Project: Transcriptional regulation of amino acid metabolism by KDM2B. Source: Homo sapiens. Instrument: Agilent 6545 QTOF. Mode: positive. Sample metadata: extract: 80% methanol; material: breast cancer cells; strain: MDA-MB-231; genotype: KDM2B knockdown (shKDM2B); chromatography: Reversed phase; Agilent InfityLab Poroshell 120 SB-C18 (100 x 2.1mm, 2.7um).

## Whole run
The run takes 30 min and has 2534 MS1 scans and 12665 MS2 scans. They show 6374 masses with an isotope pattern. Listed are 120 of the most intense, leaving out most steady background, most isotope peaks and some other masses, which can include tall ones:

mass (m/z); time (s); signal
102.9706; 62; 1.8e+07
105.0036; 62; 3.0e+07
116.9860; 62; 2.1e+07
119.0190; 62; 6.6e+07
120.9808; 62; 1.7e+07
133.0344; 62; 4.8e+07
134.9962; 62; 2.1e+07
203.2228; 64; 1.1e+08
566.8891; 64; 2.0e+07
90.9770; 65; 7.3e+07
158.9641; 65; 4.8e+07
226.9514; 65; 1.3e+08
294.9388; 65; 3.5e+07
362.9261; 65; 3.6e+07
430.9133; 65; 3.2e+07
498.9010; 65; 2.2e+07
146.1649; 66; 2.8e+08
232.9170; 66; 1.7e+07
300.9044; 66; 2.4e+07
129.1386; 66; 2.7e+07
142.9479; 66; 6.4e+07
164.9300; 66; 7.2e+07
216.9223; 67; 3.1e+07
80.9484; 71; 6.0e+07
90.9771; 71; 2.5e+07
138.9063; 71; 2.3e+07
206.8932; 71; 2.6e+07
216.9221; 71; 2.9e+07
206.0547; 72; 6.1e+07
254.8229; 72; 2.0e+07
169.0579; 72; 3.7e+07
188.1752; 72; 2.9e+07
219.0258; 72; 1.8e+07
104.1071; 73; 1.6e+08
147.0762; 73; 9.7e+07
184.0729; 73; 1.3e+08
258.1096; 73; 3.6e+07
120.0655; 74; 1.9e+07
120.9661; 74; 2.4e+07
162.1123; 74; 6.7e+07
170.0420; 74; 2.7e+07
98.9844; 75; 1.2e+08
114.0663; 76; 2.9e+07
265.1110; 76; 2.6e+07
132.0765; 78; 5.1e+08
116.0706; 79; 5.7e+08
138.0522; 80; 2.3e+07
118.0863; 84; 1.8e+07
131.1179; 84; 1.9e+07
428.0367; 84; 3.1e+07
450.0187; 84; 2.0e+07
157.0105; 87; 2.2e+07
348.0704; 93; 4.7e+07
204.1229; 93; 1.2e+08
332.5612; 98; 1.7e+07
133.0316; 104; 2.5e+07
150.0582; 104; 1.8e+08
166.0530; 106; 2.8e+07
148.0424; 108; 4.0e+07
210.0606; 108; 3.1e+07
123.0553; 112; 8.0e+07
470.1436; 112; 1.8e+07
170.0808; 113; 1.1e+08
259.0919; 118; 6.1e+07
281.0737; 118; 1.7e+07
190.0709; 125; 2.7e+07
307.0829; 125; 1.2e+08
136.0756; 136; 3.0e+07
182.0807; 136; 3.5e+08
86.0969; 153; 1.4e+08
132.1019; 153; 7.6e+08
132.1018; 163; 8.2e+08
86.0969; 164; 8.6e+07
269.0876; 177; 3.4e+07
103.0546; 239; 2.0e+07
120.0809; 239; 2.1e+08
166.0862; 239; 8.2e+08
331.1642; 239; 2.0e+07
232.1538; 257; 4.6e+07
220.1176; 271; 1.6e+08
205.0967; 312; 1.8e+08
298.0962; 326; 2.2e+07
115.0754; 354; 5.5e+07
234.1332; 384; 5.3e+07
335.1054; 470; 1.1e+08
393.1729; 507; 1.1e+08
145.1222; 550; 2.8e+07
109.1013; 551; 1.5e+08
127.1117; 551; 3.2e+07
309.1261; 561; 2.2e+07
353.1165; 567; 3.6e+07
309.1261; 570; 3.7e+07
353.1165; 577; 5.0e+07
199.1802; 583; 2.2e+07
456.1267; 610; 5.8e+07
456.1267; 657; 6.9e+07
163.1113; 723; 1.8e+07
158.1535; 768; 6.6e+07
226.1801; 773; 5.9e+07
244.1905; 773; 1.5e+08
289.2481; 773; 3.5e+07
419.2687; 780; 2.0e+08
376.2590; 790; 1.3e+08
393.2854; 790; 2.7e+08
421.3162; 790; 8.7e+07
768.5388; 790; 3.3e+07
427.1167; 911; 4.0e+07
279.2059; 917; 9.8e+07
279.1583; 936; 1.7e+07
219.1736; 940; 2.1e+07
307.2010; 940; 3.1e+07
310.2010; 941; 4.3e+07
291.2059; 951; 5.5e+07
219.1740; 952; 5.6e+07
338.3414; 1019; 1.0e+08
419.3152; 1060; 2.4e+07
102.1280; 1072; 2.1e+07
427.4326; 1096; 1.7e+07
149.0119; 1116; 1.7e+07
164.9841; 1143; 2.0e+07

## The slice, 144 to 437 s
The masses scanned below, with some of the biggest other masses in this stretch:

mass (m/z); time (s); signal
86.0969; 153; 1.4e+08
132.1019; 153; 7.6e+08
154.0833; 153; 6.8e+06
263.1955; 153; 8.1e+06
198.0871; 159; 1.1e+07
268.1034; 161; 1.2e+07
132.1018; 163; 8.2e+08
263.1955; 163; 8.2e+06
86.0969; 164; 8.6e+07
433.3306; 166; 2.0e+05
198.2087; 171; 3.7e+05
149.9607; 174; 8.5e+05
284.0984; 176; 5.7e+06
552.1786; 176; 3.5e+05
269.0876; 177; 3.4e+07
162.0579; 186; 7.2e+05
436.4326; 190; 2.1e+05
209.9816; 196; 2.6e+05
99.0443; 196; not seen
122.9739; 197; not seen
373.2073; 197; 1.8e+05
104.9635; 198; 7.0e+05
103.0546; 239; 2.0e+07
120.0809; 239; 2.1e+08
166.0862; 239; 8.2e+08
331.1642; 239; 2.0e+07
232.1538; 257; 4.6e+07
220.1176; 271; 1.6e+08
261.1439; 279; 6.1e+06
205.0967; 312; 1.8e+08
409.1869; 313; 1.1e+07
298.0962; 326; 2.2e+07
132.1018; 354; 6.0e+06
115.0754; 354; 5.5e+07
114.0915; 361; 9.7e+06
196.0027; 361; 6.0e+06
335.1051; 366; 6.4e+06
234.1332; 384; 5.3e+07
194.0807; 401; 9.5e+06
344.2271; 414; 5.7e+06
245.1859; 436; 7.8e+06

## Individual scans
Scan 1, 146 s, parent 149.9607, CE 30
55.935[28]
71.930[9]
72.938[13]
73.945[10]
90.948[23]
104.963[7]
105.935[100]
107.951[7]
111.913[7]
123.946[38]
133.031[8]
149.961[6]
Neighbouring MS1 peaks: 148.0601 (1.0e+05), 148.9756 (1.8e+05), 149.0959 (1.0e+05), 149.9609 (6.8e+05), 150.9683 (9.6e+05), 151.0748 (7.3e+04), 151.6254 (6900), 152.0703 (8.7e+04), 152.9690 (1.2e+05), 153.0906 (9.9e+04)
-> Likely inorganic or metal-containing ion.

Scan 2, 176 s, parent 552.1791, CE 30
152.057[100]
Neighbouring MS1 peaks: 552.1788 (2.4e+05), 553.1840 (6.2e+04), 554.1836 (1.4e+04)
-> No confident formula. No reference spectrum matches.

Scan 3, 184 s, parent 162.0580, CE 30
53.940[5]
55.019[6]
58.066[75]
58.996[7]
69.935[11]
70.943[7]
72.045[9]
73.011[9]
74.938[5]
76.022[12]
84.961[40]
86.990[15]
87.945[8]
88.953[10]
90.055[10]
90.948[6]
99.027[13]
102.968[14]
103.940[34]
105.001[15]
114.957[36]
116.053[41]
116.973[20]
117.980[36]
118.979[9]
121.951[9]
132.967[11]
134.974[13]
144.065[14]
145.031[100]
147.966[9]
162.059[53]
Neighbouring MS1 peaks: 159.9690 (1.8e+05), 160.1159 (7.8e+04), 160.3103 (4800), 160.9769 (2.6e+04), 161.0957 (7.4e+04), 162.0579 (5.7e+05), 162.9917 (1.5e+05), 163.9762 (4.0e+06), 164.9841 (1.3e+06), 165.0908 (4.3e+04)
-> C6H12NO2S+; most likely C6H11NO2S as [M+H]+. No structure assigned. Likely class: Carboxylic acids and derivatives.
Ranked candidates for C6H11NO2S [M+H]+: 2-ethyl-1,3-thiazolidine-4-carboxylic acid, CCC1NC(C(=O)O)CS1 (0.20); CC1(C)NC(C(=O)O)CS1 (0.14); other (0.66)
Assigned peaks: 55.019 C3H3O+; 58.066 C3H8N+; 58.996 C2H3S+; 72.045 C3H6NO+ (C3H6OS lost); 73.011 C3H5S+ (C3H7NO2 lost); 76.022 C2H6NS+ (C4H6O2 lost); 86.990 C3H3OS+ (C3H9NO lost); 90.055 C3H8NO2+ (C3H4S lost); 99.027 C5H7S+ (CH5NO2 lost); 105.001 C3H5O2S+ (C3H7N lost); 116.053 C5H10NS+ (CH2O2 lost); 145.031 C6H9O2S+ (NH3 lost); 162.059 precursor

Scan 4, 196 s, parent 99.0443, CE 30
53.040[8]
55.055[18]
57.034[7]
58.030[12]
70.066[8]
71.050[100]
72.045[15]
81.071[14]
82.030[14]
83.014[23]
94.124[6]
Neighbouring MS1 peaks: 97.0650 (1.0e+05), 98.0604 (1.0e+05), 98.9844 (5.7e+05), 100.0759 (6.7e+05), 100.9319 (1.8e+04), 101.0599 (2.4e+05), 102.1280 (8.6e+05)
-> Tentative composition C5H7O2+.
Assigned peaks: 55.055 C4H7+ (CO2 lost); 57.034 C3H5O+ (C2H2O lost); 71.050 C4H7O+ (CO lost); 83.014 C4H3O2+ (CH4 lost)

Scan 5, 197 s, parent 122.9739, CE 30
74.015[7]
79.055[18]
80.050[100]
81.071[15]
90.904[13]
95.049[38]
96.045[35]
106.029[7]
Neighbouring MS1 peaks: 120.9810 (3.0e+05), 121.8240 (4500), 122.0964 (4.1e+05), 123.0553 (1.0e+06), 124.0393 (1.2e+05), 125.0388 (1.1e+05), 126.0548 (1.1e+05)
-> No confident formula. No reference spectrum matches.

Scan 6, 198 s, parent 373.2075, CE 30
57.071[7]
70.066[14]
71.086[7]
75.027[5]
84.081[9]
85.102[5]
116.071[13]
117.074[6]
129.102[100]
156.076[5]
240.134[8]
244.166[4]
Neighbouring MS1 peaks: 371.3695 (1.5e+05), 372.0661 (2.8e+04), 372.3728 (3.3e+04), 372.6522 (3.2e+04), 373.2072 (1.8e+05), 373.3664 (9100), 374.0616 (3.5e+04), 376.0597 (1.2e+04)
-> C16H29N4O6+; most likely C16H28N4O6 as [M+H]+. No structure assigned. Likely class: Carboxylic acids and derivatives.
Ranked candidates for C16H28N4O6 [M+H]+: Glu-Lys-Pro, NCCCCC(NC(=O)C(N)CCC(=O)O)C(=O)N1CCCC1C(=O)O (0.09); CC(=O)NC(CO)C(=O)NC(CCCCN)C(=O)N1CCCC1C(=O)O (0.05); other (0.86)
Assigned peaks: 57.071 C4H9+; 70.066 C4H8N+; 71.086 C5H11+; 84.081 C5H10N+; 85.102 C6H13+; 116.071 C5H10NO2+; 129.102 C6H13N2O+; 240.134 C11H18N3O3+; 244.166 C11H22N3O3+

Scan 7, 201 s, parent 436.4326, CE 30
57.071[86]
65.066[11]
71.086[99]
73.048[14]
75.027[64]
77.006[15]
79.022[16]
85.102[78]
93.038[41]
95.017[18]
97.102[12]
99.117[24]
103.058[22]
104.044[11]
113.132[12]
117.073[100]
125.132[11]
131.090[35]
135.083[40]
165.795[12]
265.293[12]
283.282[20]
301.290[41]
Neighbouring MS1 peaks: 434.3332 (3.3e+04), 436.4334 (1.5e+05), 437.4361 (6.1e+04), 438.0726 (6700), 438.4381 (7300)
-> Fragments with one fitting formula: 125.132 C9H17+, 99.117 C7H15+, 97.102 C7H13+, 85.102 C6H13+, 71.086 C5H11+. No confident formula. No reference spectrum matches.

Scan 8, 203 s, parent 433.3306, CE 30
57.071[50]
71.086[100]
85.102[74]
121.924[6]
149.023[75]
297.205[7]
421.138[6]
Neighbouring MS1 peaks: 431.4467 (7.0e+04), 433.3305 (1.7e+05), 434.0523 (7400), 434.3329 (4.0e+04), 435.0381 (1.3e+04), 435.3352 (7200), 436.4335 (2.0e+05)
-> C27H45O4+; most likely C27H44O4 as [M+H]+. No structure assigned. Likely class: Benzene and substituted derivatives.
Ranked candidates for C27H44O4 [M+H]+: CC(C)CCCCCCCOC(=O)c1ccccc1C(=O)OCCCCCCC(C)C (0.14); 2-O-decyl 1-O-nonyl benzene-1,2-dicarboxylate, CCCCCCCCCCOC(=O)c1ccccc1C(=O)OCCCCCCCCC (0.09); other (0.77)
Assigned peaks: 57.071 C4H9+; 71.086 C5H11+; 85.102 C6H13+; 149.023 C8H5O3+

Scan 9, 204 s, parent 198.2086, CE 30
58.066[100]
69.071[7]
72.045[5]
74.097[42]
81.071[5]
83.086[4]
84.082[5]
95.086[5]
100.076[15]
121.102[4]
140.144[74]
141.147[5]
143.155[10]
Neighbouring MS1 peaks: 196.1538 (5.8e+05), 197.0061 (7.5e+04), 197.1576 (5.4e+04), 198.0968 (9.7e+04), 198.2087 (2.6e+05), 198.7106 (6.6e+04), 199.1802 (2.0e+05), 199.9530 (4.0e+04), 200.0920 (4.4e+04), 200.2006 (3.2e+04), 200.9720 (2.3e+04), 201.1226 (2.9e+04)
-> Fragments with one fitting formula: 143.155 C8H19N2+, 140.144 C9H18N+. No confident formula. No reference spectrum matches.

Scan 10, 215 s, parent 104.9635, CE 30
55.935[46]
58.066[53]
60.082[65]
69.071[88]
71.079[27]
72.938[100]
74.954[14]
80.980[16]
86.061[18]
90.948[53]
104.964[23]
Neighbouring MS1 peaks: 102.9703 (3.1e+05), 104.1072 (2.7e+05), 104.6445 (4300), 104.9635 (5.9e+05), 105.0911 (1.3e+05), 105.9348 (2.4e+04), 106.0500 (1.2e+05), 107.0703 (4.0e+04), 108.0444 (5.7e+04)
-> Probably not a sample metabolite as such: iron adduct ion, FeCH5O2+.

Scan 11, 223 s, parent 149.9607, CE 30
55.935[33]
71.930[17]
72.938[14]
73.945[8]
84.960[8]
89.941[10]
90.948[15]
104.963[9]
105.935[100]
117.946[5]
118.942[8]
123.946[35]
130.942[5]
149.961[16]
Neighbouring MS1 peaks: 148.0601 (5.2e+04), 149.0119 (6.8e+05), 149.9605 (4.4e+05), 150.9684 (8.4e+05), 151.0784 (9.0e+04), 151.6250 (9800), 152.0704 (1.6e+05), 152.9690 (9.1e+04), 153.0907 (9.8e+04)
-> Likely inorganic or metal-containing ion.

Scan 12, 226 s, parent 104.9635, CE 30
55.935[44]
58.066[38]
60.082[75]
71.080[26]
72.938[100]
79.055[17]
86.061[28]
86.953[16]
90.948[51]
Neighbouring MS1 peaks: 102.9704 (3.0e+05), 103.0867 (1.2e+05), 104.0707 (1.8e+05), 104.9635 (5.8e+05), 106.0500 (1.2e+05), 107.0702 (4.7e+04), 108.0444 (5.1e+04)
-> Probably not a sample metabolite as such: iron adduct ion, FeCH5O2+.

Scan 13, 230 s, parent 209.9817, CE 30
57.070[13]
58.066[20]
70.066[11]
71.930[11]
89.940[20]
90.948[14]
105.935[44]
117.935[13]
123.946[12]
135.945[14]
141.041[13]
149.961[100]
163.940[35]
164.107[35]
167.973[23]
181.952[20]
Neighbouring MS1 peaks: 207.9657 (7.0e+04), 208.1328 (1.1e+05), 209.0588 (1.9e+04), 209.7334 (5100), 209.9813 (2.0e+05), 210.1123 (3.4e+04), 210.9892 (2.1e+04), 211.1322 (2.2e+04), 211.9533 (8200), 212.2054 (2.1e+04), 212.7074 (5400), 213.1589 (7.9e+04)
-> Likely inorganic or metal-containing ion.

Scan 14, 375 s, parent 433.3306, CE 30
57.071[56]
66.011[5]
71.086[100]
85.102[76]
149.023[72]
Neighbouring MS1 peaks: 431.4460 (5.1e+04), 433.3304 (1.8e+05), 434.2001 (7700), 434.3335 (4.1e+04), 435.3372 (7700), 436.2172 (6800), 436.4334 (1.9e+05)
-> C27H45O4+; most likely C27H44O4 as [M+H]+. No structure assigned.
Ranked candidates for C27H44O4 [M+H]+: CC(C)CCCCCCCOC(=O)c1ccccc1C(=O)OCCCCCCC(C)C (0.14); 2-O-decyl 1-O-nonyl benzene-1,2-dicarboxylate, CCCCCCCCCCOC(=O)c1ccccc1C(=O)OCCCCCCCCC (0.09); other (0.77)
Assigned peaks: 57.071 C4H9+; 71.086 C5H11+; 85.102 C6H13+; 149.023 C8H5O3+

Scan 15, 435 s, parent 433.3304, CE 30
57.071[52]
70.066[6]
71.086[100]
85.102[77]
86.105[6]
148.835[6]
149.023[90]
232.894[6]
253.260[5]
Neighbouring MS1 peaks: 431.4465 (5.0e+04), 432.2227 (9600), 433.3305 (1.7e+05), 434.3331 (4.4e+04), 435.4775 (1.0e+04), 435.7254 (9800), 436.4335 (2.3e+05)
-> C27H45O4+; most likely C27H44O4 as [M+H]+. No structure assigned. Likely class: Benzene and substituted derivatives.
Ranked candidates for C27H44O4 [M+H]+: CC(C)CCCCCCCOC(=O)c1ccccc1C(=O)OCCCCCCC(C)C (0.14); 2-O-decyl 1-O-nonyl benzene-1,2-dicarboxylate, CCCCCCCCCCOC(=O)c1ccccc1C(=O)OCCCCCCCCC (0.09); other (0.77)
Assigned peaks: 57.071 C4H9+; 71.086 C5H11+; 85.102 C6H13+; 149.023 C8H5O3+

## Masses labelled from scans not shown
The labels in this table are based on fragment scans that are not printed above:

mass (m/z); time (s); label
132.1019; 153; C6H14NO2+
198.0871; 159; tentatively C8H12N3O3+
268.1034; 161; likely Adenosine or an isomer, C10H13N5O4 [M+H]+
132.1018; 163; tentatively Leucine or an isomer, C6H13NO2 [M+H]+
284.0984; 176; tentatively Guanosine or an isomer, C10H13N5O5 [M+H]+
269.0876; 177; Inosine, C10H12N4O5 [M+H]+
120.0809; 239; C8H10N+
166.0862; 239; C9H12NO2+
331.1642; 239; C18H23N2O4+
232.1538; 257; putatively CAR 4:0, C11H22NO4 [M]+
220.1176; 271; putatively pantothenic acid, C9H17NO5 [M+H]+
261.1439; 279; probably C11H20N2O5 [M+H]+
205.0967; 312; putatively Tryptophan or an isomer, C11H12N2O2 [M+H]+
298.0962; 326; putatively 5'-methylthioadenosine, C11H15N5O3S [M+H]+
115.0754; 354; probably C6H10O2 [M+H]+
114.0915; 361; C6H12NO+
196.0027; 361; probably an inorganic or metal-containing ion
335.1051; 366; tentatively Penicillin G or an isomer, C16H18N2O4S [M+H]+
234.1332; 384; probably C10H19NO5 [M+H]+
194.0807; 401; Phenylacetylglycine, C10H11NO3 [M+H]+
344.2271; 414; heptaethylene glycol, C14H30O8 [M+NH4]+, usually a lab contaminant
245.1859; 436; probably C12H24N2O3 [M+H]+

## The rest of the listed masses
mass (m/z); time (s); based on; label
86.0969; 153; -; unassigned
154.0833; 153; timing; probably [M+Na]+ of the molecule that gives 132.1019 (C6H13NO2)
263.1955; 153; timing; probably [2M+H]+ of the molecule that gives 132.1019 (C6H13NO2)
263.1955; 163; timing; probably [2M+H]+ of the molecule that gives 132.1018 (tentatively Leucine or an isomer)
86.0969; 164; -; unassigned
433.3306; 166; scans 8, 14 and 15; probably C27H44O4 [M+H]+
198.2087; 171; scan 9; unassigned
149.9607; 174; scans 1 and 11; probably an inorganic or metal-containing ion
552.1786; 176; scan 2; unassigned
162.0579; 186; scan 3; probably C6H11NO2S [M+H]+
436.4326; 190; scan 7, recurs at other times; unassigned (perhaps background, or a peak's tail)
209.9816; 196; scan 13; probably an inorganic or metal-containing ion
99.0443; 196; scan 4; tentatively C5H7O2+ (not in the survey scan, so doubtful)
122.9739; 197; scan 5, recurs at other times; unassigned (perhaps background, or a peak's tail)
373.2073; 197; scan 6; probably C16H28N4O6 [M+H]+
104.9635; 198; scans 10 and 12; probably an iron adduct ion
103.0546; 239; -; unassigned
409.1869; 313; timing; probably [2M+H]+ of the molecule that gives 205.0967 (putatively Tryptophan or an isomer)
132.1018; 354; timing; probably [M+NH4]+ of the molecule that gives 115.0754 (C6H10O2)

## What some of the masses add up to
- At 153 s, 3 masses probably come from one molecule, C6H13NO2: 132.1019 [M+H]+, 154.0833 [M+Na]+ and 263.1955 [2M+H]+.
- At 163 s, 2 masses probably come from one molecule, tentatively Leucine or an isomer (C6H13NO2): 132.1018 [M+H]+ and 263.1955 [2M+H]+.
- At 312 s, 2 masses probably come from one molecule, putatively Tryptophan or an isomer (C11H12N2O2): 205.0967 [M+H]+ and 409.1869 [2M+H]+.
- At 354 s, 2 masses probably come from one molecule, C6H10O2: 115.0754 [M+H]+ and 132.1018 [M+NH4]+.